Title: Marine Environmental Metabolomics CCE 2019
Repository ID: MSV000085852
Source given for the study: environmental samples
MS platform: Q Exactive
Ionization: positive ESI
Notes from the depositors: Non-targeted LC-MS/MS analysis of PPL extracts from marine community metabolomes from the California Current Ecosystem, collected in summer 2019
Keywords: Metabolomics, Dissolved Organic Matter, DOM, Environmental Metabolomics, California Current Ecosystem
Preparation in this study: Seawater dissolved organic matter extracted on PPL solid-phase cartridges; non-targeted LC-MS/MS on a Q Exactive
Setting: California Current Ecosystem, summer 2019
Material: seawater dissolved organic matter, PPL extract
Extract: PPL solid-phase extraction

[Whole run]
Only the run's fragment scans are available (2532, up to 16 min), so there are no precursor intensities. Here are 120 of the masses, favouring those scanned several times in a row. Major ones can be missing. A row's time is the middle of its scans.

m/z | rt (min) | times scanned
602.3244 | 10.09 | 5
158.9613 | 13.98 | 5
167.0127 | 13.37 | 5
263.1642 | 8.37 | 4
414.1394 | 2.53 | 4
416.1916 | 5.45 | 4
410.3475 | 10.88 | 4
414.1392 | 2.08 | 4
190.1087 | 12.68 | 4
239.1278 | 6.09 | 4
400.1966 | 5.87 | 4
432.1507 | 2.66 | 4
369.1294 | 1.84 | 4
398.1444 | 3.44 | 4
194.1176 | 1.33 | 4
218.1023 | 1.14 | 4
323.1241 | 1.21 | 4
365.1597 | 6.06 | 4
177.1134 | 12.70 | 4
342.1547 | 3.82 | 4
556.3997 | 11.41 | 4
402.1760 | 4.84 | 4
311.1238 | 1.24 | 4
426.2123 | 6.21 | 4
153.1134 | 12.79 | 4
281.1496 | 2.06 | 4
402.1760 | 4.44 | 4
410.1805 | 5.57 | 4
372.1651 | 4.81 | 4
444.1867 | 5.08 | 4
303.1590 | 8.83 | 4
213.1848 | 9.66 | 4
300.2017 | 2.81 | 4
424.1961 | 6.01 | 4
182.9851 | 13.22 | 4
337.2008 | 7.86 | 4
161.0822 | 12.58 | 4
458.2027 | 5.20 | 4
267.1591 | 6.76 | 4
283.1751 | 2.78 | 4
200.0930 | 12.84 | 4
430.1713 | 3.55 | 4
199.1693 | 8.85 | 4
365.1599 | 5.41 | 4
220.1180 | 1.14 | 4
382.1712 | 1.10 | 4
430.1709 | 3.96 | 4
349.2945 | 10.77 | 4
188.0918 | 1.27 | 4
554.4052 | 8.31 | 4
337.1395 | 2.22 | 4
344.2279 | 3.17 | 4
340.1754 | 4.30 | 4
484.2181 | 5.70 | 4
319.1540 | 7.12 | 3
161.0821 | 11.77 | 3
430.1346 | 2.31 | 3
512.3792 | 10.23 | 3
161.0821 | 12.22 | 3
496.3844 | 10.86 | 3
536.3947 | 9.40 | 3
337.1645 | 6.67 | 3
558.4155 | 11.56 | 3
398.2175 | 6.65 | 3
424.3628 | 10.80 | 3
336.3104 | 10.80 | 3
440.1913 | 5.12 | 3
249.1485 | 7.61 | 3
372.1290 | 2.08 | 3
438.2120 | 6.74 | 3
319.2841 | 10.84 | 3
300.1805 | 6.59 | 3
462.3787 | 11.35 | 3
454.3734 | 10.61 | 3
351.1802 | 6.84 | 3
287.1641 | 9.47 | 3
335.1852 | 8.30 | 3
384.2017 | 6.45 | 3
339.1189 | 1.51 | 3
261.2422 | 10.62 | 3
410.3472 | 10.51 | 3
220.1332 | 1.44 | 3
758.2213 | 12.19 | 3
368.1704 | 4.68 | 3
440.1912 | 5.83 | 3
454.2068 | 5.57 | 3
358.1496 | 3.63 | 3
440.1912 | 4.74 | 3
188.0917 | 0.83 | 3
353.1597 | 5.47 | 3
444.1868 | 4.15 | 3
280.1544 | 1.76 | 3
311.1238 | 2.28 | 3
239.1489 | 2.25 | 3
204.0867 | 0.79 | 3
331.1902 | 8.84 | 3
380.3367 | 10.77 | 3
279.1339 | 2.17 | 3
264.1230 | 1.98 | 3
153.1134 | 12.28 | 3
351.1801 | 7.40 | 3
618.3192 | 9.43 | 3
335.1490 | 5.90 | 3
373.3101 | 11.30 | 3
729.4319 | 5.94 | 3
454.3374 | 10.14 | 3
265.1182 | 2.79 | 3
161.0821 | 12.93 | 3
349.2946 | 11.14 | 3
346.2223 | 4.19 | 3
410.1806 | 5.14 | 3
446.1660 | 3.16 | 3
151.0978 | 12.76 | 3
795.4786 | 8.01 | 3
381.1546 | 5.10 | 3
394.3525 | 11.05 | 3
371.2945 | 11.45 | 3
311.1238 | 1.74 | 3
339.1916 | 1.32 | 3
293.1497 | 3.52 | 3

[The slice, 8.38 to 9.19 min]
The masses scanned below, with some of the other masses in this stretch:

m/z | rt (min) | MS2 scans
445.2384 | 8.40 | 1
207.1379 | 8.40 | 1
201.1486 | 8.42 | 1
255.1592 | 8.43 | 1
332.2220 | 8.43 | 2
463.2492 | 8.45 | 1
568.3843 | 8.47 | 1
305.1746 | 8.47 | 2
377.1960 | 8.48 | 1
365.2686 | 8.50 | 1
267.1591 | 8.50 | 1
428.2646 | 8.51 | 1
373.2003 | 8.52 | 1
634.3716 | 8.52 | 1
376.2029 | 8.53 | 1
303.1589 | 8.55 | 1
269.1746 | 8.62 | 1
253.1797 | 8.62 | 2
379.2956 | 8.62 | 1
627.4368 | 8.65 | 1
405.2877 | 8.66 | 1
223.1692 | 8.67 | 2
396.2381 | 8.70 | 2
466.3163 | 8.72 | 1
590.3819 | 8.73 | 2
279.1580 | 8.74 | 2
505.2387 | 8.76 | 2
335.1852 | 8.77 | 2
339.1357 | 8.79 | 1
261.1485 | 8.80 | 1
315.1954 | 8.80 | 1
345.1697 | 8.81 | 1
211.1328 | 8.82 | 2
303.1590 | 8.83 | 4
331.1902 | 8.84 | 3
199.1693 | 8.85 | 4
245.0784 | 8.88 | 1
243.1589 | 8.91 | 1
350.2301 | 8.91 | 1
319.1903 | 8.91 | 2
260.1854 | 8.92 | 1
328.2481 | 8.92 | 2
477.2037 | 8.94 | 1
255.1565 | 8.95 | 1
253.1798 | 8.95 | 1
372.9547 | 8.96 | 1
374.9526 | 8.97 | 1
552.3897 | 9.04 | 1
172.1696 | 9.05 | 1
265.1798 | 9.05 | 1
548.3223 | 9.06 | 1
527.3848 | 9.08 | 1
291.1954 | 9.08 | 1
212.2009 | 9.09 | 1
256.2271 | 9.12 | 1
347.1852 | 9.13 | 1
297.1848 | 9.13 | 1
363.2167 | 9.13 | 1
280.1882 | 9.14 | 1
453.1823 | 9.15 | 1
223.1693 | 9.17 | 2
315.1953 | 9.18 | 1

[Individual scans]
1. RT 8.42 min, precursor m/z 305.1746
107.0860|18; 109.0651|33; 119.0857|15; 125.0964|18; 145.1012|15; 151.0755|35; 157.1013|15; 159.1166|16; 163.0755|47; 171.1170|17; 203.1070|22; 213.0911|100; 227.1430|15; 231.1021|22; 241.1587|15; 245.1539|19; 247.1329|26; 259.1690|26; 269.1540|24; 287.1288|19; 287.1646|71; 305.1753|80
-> Composition C18H25O4+; not identified further. Confidence 1.00.
Peak formulas, by exact mass:
- 107.0860: C8H11+
- 109.0651: C7H9O+
- 119.0857: C9H11+
- 125.0964: C8H13O+
- 151.0755: C9H11O2+
- 157.1013: C12H13+
- 159.1166: C12H15+
- 163.0755: C10H11O2+
- 171.1170: C13H15+
- 203.1070: C13H15O2+
- 227.1430: C16H19O+ loss of C2H6O3
- 231.1021: C14H15O3+ loss of C4H10O
- 241.1587: C17H21O+ loss of CH2O2 + H2O
- 245.1539: C16H21O2+ loss of C2H4O2
- 247.1329: C15H19O3+ loss of C3H6O
- 269.1540: C18H21O2+ loss of 2 H2O
- 287.1646: C18H23O3+ loss of H2O
- 305.1753: C18H25O4+ (precursor)

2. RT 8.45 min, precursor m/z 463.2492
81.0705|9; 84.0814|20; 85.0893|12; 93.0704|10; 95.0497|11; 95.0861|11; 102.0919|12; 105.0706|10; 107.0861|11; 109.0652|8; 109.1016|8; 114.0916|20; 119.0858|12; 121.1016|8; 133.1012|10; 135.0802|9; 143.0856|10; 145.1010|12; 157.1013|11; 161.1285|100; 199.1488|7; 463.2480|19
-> Fragments with one fitting formula: 161.1285 C7H17N2O2+, 157.1013 C12H13+, 143.0856 C11H11+, 119.0858 C9H11+, 114.0916 C6H12NO+, 109.1016 C8H13+, 109.0652 C7H9O+, 107.0861 C8H11+, 105.0706 C8H9+, 102.0919 C5H12NO+, 95.0861 C7H11+, 95.0497 C6H7O+, 93.0704 C7H9+, 84.0814 C5H10N+, 81.0705 C6H9+. Commonly read as 84.0814 (lysine or pipecolate immonium), though other structures fit.

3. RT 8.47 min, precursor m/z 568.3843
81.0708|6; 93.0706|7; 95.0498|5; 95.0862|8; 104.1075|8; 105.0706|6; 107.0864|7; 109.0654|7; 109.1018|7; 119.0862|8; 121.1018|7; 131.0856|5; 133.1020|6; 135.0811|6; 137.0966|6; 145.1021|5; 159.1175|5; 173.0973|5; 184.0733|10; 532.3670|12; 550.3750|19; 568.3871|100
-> Losses from the precursor: H2O to 550.3750. Fragments with one fitting formula: 159.1175 C12H15+, 137.0966 C9H13O+, 135.0811 C9H11O+, 131.0856 C10H11+, 119.0862 C9H11+, 109.1018 C8H13+, 109.0654 C7H9O+, 105.0706 C8H9+, 104.1075 C5H14NO+, 95.0862 C7H11+, 95.0498 C6H7O+, 93.0706 C7H9+. Commonly read as 104.1075 (choline), though other structures fit.

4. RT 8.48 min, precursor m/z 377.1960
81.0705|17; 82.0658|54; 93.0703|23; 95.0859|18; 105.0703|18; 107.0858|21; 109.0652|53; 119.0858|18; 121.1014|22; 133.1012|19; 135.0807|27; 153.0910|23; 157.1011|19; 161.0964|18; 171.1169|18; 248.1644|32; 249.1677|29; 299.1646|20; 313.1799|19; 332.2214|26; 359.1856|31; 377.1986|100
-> Likely formula C21H28O6 ([M+H]+, ion C21H29O6+). Confidence 0.96.
Peak formulas, by exact mass:
- 81.0705: C6H9+
- 93.0703: C7H9+
- 95.0859: C7H11+
- 105.0703: C8H9+
- 107.0858: C8H11+
- 109.0652: C7H9O+
- 119.0858: C9H11+
- 135.0807: C9H11O+
- 153.0910: C9H13O2+
- 157.1011: C12H13+
- 161.0964: C11H13O+
- 171.1169: C13H15+
- 299.1646: C19H23O3+ loss of C2H6O3
- 313.1799: C20H25O3+ loss of CH2O2 + H2O
- 359.1856: C21H27O5+ loss of H2O
- 377.1986: C21H29O6+ (precursor)

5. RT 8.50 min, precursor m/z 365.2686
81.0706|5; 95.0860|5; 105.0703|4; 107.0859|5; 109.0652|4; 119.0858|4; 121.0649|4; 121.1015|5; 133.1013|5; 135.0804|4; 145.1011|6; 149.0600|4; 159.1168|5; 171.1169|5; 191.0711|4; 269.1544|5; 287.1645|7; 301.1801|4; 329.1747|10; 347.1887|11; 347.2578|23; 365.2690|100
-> Composition C22H37O4+; not identified further. Confidence 0.99.
Peak formulas, by exact mass:
- 81.0706: C6H9+
- 95.0860: C7H11+
- 105.0703: C8H9+
- 107.0859: C8H11+
- 109.0652: C7H9O+
- 119.0858: C9H11+
- 121.0649: C8H9O+
- 135.0804: C9H11O+
- 149.0600: C9H9O2+
- 159.1168: C12H15+
- 171.1169: C13H15+
- 191.0711: C11H11O3+
- 365.2690: C22H37O4+ (precursor)

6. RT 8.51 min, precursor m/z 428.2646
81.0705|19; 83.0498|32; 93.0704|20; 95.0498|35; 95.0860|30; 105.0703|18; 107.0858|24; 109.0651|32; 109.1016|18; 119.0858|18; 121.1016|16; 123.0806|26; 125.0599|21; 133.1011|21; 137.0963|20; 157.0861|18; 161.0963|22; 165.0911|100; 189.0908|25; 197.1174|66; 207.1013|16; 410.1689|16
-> Likely formula C22H37NO7 ([M+H]+, ion C22H38NO7+). Confidence 0.86.
Peak formulas, by exact mass:
- 81.0705: C6H9+
- 83.0498: C5H7O+
- 93.0704: C7H9+
- 95.0498: C6H7O+
- 95.0860: C7H11+
- 105.0703: C8H9+
- 107.0858: C8H11+
- 109.0651: C7H9O+
- 109.1016: C8H13+
- 119.0858: C9H11+
- 123.0806: C8H11O+
- 125.0599: C7H9O2+
- 137.0963: C9H13O+
- 157.0861: C8H13O3+
- 161.0963: C11H13O+
- 165.0911: C10H13O2+
- 189.0908: C12H13O2+
- 197.1174: C11H17O3+
- 207.1013: C12H15O3+

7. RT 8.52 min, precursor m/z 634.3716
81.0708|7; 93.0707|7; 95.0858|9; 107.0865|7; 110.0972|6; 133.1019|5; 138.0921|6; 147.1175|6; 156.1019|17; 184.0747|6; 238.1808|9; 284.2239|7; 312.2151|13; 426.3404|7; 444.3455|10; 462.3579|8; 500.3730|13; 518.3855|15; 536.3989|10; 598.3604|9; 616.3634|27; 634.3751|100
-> Losses from the precursor: H2O to 616.3634. Fragments with one fitting formula: 147.1175 C11H15+, 138.0921 C8H12NO+, 110.0972 C7H12N+, 95.0858 C7H11+.

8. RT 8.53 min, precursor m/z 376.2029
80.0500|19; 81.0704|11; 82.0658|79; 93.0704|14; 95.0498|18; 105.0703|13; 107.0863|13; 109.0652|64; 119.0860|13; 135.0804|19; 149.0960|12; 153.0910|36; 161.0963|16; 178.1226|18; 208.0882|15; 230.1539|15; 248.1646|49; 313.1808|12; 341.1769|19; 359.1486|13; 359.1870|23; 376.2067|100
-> Fragments with one fitting formula: 161.0963 C11H13O+, 135.0804 C9H11O+, 119.0860 C9H11+, 109.0652 C7H9O+, 107.0863 C8H11+, 105.0703 C8H9+, 95.0498 C6H7O+, 93.0704 C7H9+, 82.0658 C5H8N+, 81.0704 C6H9+, 80.0500 C5H6N+.

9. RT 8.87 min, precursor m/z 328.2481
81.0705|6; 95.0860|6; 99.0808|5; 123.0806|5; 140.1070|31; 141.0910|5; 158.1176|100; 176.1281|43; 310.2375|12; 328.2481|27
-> [M+H]+ of C18H33NO4; probably CC(C)CC1NC(=O)CCCCCCCC(C)OC(=O)CC1O or a near isomer. Confidence 0.77.
Peak formulas, by exact mass:
- 81.0705: C6H9+
- 95.0860: C7H11+
- 99.0808: C6H11O+
- 123.0806: C8H11O+
- 140.1070: C8H14NO+
- 141.0910: C8H13O2+
- 158.1176: C8H16NO2+
- 176.1281: C8H18NO3+
- 328.2481: C18H34NO4+ (precursor)
Chance of each structure for C18H33NO4 [M+H]+:
- CC(C)CC1NC(=O)CCCCCCCC(C)OC(=O)CC1O 0.32
- something else 0.68

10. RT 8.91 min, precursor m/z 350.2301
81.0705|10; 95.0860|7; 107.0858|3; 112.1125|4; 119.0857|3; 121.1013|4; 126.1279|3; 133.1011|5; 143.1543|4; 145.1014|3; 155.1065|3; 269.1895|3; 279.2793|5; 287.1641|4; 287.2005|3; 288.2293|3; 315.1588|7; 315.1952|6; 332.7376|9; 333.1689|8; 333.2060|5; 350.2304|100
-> Appears at about the same time as scan 9, and together they fit one molecule, C18H33NO4, as [M+H]+ there and [M+Na]+ here. [M+Na]+ of C18H33NO4; a weak lead is CC(C)CC1NC(=O)CCCCCCCC(C)OC(=O)CC1O or something close to it. Another ion of the same compound would help confirm this. Confidence 0.69.
Peak formulas, by exact mass:
- 81.0705: C6H9+
- 95.0860: C7H11+
- 107.0858: C8H11+
- 112.1125: C7H14N+
- 119.0857: C9H11+
- 126.1279: C8H16N+
- 155.1065: C9H15O2+
- 350.2304: C18H33NNaO4+ (precursor)

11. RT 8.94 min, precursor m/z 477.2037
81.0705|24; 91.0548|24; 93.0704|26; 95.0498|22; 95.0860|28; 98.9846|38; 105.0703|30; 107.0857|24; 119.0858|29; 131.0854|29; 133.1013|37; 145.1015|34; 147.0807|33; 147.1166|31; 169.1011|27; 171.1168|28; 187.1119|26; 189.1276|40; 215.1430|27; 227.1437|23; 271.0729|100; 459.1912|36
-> Fragments with one fitting formula: 119.0858 C9H11+, 107.0857 C8H11+, 105.0703 C8H9+, 95.0860 C7H11+, 95.0498 C6H7O+, 93.0704 C7H9+, 91.0548 C7H7+, 81.0705 C6H9+. Commonly read as 91.0548 (benzyl or tropylium), though other structures fit.

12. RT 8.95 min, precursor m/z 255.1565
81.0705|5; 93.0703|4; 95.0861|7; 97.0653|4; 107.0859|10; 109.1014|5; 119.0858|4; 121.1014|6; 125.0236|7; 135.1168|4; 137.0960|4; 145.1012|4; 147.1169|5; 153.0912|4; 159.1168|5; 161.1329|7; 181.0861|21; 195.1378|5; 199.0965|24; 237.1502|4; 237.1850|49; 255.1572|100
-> No annotation.

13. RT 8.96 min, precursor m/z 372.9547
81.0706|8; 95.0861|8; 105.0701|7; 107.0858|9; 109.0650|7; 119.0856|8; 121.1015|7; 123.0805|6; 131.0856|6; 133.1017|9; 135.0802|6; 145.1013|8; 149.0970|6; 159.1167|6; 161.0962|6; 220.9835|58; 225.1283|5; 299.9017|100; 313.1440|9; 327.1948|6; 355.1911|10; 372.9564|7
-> Likely formula C13H14Br2N2O ([M+H]+, ion C13H15Br2N2O+).

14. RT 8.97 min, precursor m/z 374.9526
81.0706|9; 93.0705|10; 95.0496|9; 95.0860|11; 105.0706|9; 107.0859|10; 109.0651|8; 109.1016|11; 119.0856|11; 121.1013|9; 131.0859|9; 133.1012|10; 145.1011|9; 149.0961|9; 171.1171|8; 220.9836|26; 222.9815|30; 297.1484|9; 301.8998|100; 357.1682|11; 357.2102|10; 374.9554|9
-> Fragments with one fitting formula: 171.1171 C13H15+, 149.0961 C10H13O+, 131.0859 C10H11+, 119.0856 C9H11+, 109.1016 C8H13+, 109.0651 C7H9O+, 107.0859 C8H11+, 105.0706 C8H9+, 95.0860 C7H11+, 95.0496 C6H7O+, 93.0705 C7H9+, 81.0706 C6H9+.

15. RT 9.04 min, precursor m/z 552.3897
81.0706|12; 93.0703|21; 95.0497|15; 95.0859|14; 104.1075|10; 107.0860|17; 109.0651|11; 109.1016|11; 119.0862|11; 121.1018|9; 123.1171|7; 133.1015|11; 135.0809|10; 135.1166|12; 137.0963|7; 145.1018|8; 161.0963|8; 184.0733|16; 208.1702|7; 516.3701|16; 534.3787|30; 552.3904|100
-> Losses from the precursor: 2 H2O to 516.3701. Fragments with one fitting formula: 161.0963 C11H13O+, 137.0963 C9H13O+, 135.0809 C9H11O+, 123.1171 C9H15+, 119.0862 C9H11+, 109.1016 C8H13+, 109.0651 C7H9O+, 107.0860 C8H11+, 104.1075 C5H14NO+, 95.0859 C7H11+, 95.0497 C6H7O+, 93.0703 C7H9+, 81.0706 C6H9+. Commonly read as 104.1075 (choline), though other structures fit.

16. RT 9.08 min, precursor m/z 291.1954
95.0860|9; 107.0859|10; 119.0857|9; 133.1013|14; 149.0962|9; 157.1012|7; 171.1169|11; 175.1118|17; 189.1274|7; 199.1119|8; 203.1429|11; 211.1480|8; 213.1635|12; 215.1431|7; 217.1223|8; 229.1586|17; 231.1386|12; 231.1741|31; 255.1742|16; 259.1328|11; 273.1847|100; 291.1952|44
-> Likely formula C18H26O3 ([M+H]+, ion C18H27O3+). Confidence 0.96.
Peak formulas, by exact mass:
- 95.0860: C7H11+
- 107.0859: C8H11+
- 119.0857: C9H11+
- 149.0962: C10H13O+
- 157.1012: C12H13+
- 171.1169: C13H15+
- 175.1118: C12H15O+
- 189.1274: C13H17O+
- 203.1429: C14H19O+ loss of C4H8O2
- 211.1480: C16H19+
- 213.1635: C16H21+ loss of C2H6O3
- 215.1431: C15H19O+ loss of C3H8O2
- 217.1223: C14H17O2+ loss of C4H10O
- 229.1586: C16H21O+ loss of C2H6O2
- 231.1386: C15H19O2+ loss of C3H8O
- 231.1741: C16H23O+ loss of C2H4O2
- 255.1742: C18H23O+ loss of 2 H2O
- 291.1952: C18H27O3+ (precursor)

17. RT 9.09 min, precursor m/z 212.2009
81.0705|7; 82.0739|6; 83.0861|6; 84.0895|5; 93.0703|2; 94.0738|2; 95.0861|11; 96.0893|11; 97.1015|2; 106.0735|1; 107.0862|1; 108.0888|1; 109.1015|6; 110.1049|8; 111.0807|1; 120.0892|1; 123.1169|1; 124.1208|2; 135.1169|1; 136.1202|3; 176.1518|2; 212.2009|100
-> Best ion formula, uncertain: C13H26NO+.

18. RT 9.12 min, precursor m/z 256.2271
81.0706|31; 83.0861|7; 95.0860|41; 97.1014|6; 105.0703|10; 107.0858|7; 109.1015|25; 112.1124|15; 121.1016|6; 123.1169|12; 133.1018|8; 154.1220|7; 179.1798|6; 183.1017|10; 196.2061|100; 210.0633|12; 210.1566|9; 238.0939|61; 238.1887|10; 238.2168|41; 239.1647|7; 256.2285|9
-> Likely formula C15H29NO2 ([M+H]+, ion C15H30NO2+). Confidence 0.88.
Peak formulas, by exact mass:
- 81.0706: C6H9+
- 83.0861: C6H11+
- 95.0860: C7H11+
- 97.1014: C7H13+
- 105.0703: C8H9+
- 107.0858: C8H11+
- 109.1015: C8H13+
- 112.1124: C7H14N+
- 123.1169: C9H15+
- 179.1798: C13H23+ loss of C2H7NO2
- 196.2061: C13H26N+ loss of C2H4O2
- 238.2168: C15H28NO+ loss of H2O
- 256.2285: C15H30NO2+ (precursor)

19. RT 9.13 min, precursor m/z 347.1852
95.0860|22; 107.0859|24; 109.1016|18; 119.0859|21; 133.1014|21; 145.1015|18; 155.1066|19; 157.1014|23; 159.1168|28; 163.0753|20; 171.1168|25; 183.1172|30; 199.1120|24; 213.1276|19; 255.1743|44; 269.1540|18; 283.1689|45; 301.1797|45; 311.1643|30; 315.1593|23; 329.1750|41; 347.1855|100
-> Likely formula C20H26O5 ([M+H]+, ion C20H27O5+). Confidence 0.86.
Peak formulas, by exact mass:
- 95.0860: C7H11+
- 107.0859: C8H11+
- 109.1016: C8H13+
- 119.0859: C9H11+
- 155.1066: C9H15O2+
- 157.1014: C12H13+
- 159.1168: C12H15+
- 163.0753: C10H11O2+
- 171.1168: C13H15+
- 183.1172: C14H15+
- 199.1120: C14H15O+
- 213.1276: C15H17O+
- 255.1743: C18H23O+ loss of C2H4O4
- 269.1540: C18H21O2+ loss of C2H6O3
- 311.1643: C20H23O3+ loss of 2 H2O
- 315.1593: C19H23O4+ loss of CH4O
- 329.1750: C20H25O4+ loss of H2O
- 347.1855: C20H27O5+ (precursor)

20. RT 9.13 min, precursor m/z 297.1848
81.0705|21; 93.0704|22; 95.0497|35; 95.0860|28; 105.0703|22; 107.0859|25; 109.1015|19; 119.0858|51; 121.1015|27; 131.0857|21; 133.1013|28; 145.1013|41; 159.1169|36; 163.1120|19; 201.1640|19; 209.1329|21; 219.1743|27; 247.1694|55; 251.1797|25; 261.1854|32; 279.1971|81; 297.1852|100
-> Composition C20H25O2+; not identified further. Confidence 1.00.
Peak formulas, by exact mass:
- 81.0705: C6H9+
- 93.0704: C7H9+
- 95.0497: C6H7O+
- 95.0860: C7H11+
- 105.0703: C8H9+
- 107.0859: C8H11+
- 109.1015: C8H13+
- 119.0858: C9H11+
- 131.0857: C10H11+
- 159.1169: C12H15+
- 163.1120: C11H15O+
- 201.1640: C15H21+ loss of C5H4O2
- 209.1329: C16H17+ loss of C4H8O2
- 247.1694: C16H23O2+ loss of C4H2
- 251.1797: C19H23+ loss of CH2O2
- 297.1852: C20H25O2+ (precursor)

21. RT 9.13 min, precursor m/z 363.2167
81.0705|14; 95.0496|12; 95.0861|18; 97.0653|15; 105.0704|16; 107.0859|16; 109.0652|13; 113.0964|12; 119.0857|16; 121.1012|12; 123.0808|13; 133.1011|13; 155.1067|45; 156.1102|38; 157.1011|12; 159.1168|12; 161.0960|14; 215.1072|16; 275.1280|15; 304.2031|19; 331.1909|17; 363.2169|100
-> Likely formula C21H30O5 ([M+H]+, ion C21H31O5+). Confidence 0.76.
Peak formulas, by exact mass:
- 81.0705: C6H9+
- 95.0496: C6H7O+
- 95.0861: C7H11+
- 97.0653: C6H9O+
- 105.0704: C8H9+
- 107.0859: C8H11+
- 109.0652: C7H9O+
- 113.0964: C7H13O+
- 119.0857: C9H11+
- 123.0808: C8H11O+
- 155.1067: C9H15O2+
- 157.1011: C12H13+
- 159.1168: C12H15+
- 161.0960: C11H13O+
- 215.1072: C14H15O2+
- 275.1280: C16H19O4+ loss of C5H12O
- 331.1909: C20H27O4+ loss of CH4O
- 363.2169: C21H31O5+ (precursor)

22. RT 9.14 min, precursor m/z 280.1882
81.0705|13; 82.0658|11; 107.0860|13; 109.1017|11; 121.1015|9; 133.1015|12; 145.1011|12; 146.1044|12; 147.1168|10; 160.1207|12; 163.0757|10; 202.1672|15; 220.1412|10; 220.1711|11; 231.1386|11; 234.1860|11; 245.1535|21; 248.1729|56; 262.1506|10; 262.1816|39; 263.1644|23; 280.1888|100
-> Composition C14H27NNaO3+; not identified further. Another ion of the same compound would help confirm this.

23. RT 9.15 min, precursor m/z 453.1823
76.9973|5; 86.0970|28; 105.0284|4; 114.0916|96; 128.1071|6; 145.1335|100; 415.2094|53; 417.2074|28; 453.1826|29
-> Losses from the precursor: HCl to 417.2074. Fragments with one fitting formula: 128.1071 C7H14NO+, 114.0916 C6H12NO+, 86.0970 C5H12N+. Commonly read as 86.0970 (leucine or isoleucine immonium), though other structures fit.

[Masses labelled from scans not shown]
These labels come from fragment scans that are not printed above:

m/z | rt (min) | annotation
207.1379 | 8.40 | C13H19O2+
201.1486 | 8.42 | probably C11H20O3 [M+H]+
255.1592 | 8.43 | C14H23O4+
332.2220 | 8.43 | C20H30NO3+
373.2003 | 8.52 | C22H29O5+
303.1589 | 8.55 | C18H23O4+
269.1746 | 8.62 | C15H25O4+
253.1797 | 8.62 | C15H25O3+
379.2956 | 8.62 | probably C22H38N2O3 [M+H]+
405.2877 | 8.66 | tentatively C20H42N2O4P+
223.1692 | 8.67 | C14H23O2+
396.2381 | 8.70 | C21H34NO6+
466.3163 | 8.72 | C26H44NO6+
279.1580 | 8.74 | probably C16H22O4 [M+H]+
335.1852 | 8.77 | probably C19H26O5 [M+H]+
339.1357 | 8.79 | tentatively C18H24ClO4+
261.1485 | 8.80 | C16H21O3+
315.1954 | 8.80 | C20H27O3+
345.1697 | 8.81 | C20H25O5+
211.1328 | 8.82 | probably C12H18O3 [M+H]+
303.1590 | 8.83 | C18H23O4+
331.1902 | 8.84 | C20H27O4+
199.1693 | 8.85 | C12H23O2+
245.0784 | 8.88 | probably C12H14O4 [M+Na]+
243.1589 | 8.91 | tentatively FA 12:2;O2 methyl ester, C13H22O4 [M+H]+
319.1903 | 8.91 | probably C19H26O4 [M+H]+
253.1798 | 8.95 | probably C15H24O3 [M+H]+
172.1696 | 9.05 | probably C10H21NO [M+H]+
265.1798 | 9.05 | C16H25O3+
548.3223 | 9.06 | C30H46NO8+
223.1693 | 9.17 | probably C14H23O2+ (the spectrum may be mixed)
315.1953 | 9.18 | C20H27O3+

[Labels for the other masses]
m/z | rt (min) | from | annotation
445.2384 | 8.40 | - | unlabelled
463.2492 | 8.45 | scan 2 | unlabelled
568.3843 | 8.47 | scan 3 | unlabelled
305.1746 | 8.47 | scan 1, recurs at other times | C18H25O4+ (perhaps background, or a peak's tail)
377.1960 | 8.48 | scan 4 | probably C21H28O6 [M+H]+
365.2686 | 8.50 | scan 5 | C22H37O4+
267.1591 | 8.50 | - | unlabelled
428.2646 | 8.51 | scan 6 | probably C22H37NO7 [M+H]+
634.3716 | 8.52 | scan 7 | unlabelled
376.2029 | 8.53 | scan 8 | unlabelled
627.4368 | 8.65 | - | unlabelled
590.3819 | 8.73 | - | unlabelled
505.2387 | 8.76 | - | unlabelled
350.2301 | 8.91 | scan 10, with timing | probably [M+Na]+ of the molecule that gives 328.2481 (likely CC(C)CC1NC(=O)CCCCCCCC(C)OC(=O)CC1O or an isomer)
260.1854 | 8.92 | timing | probably [M+NH4]+ of the molecule that gives 243.1589 (tentatively FA 12:2;O2 methyl ester)
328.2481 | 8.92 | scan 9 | likely CC(C)CC1NC(=O)CCCCCCCC(C)OC(=O)CC1O or an isomer, C18H33NO4 [M+H]+
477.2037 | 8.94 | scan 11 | unlabelled
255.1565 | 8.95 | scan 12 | unlabelled
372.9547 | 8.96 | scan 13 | probably C13H14Br2N2O [M+H]+
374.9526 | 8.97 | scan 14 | unlabelled
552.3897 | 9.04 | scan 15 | unlabelled
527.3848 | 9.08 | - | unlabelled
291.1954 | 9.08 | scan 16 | probably C18H26O3 [M+H]+
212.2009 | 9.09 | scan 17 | tentatively C13H26NO+
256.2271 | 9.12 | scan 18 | probably C15H29NO2 [M+H]+
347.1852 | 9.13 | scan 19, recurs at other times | probably C20H26O5 [M+H]+ (perhaps background, or a peak's tail)
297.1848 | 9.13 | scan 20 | C20H25O2+
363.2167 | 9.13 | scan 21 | probably C21H30O5 [M+H]+
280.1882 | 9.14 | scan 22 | probably C14H27NNaO3+
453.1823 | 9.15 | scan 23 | unlabelled

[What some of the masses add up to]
- At 8.91 min, 2 masses probably come from one molecule, tentatively FA 12:2;O2 methyl ester (C13H22O4): 243.1589 [M+H]+ and 260.1854 [M+NH4]+.
- At 8.92 min, 2 masses probably come from one molecule, likely CC(C)CC1NC(=O)CCCCCCCC(C)OC(=O)CC1O or an isomer (C18H33NO4): 328.2481 [M+H]+ and 350.2301 [M+Na]+.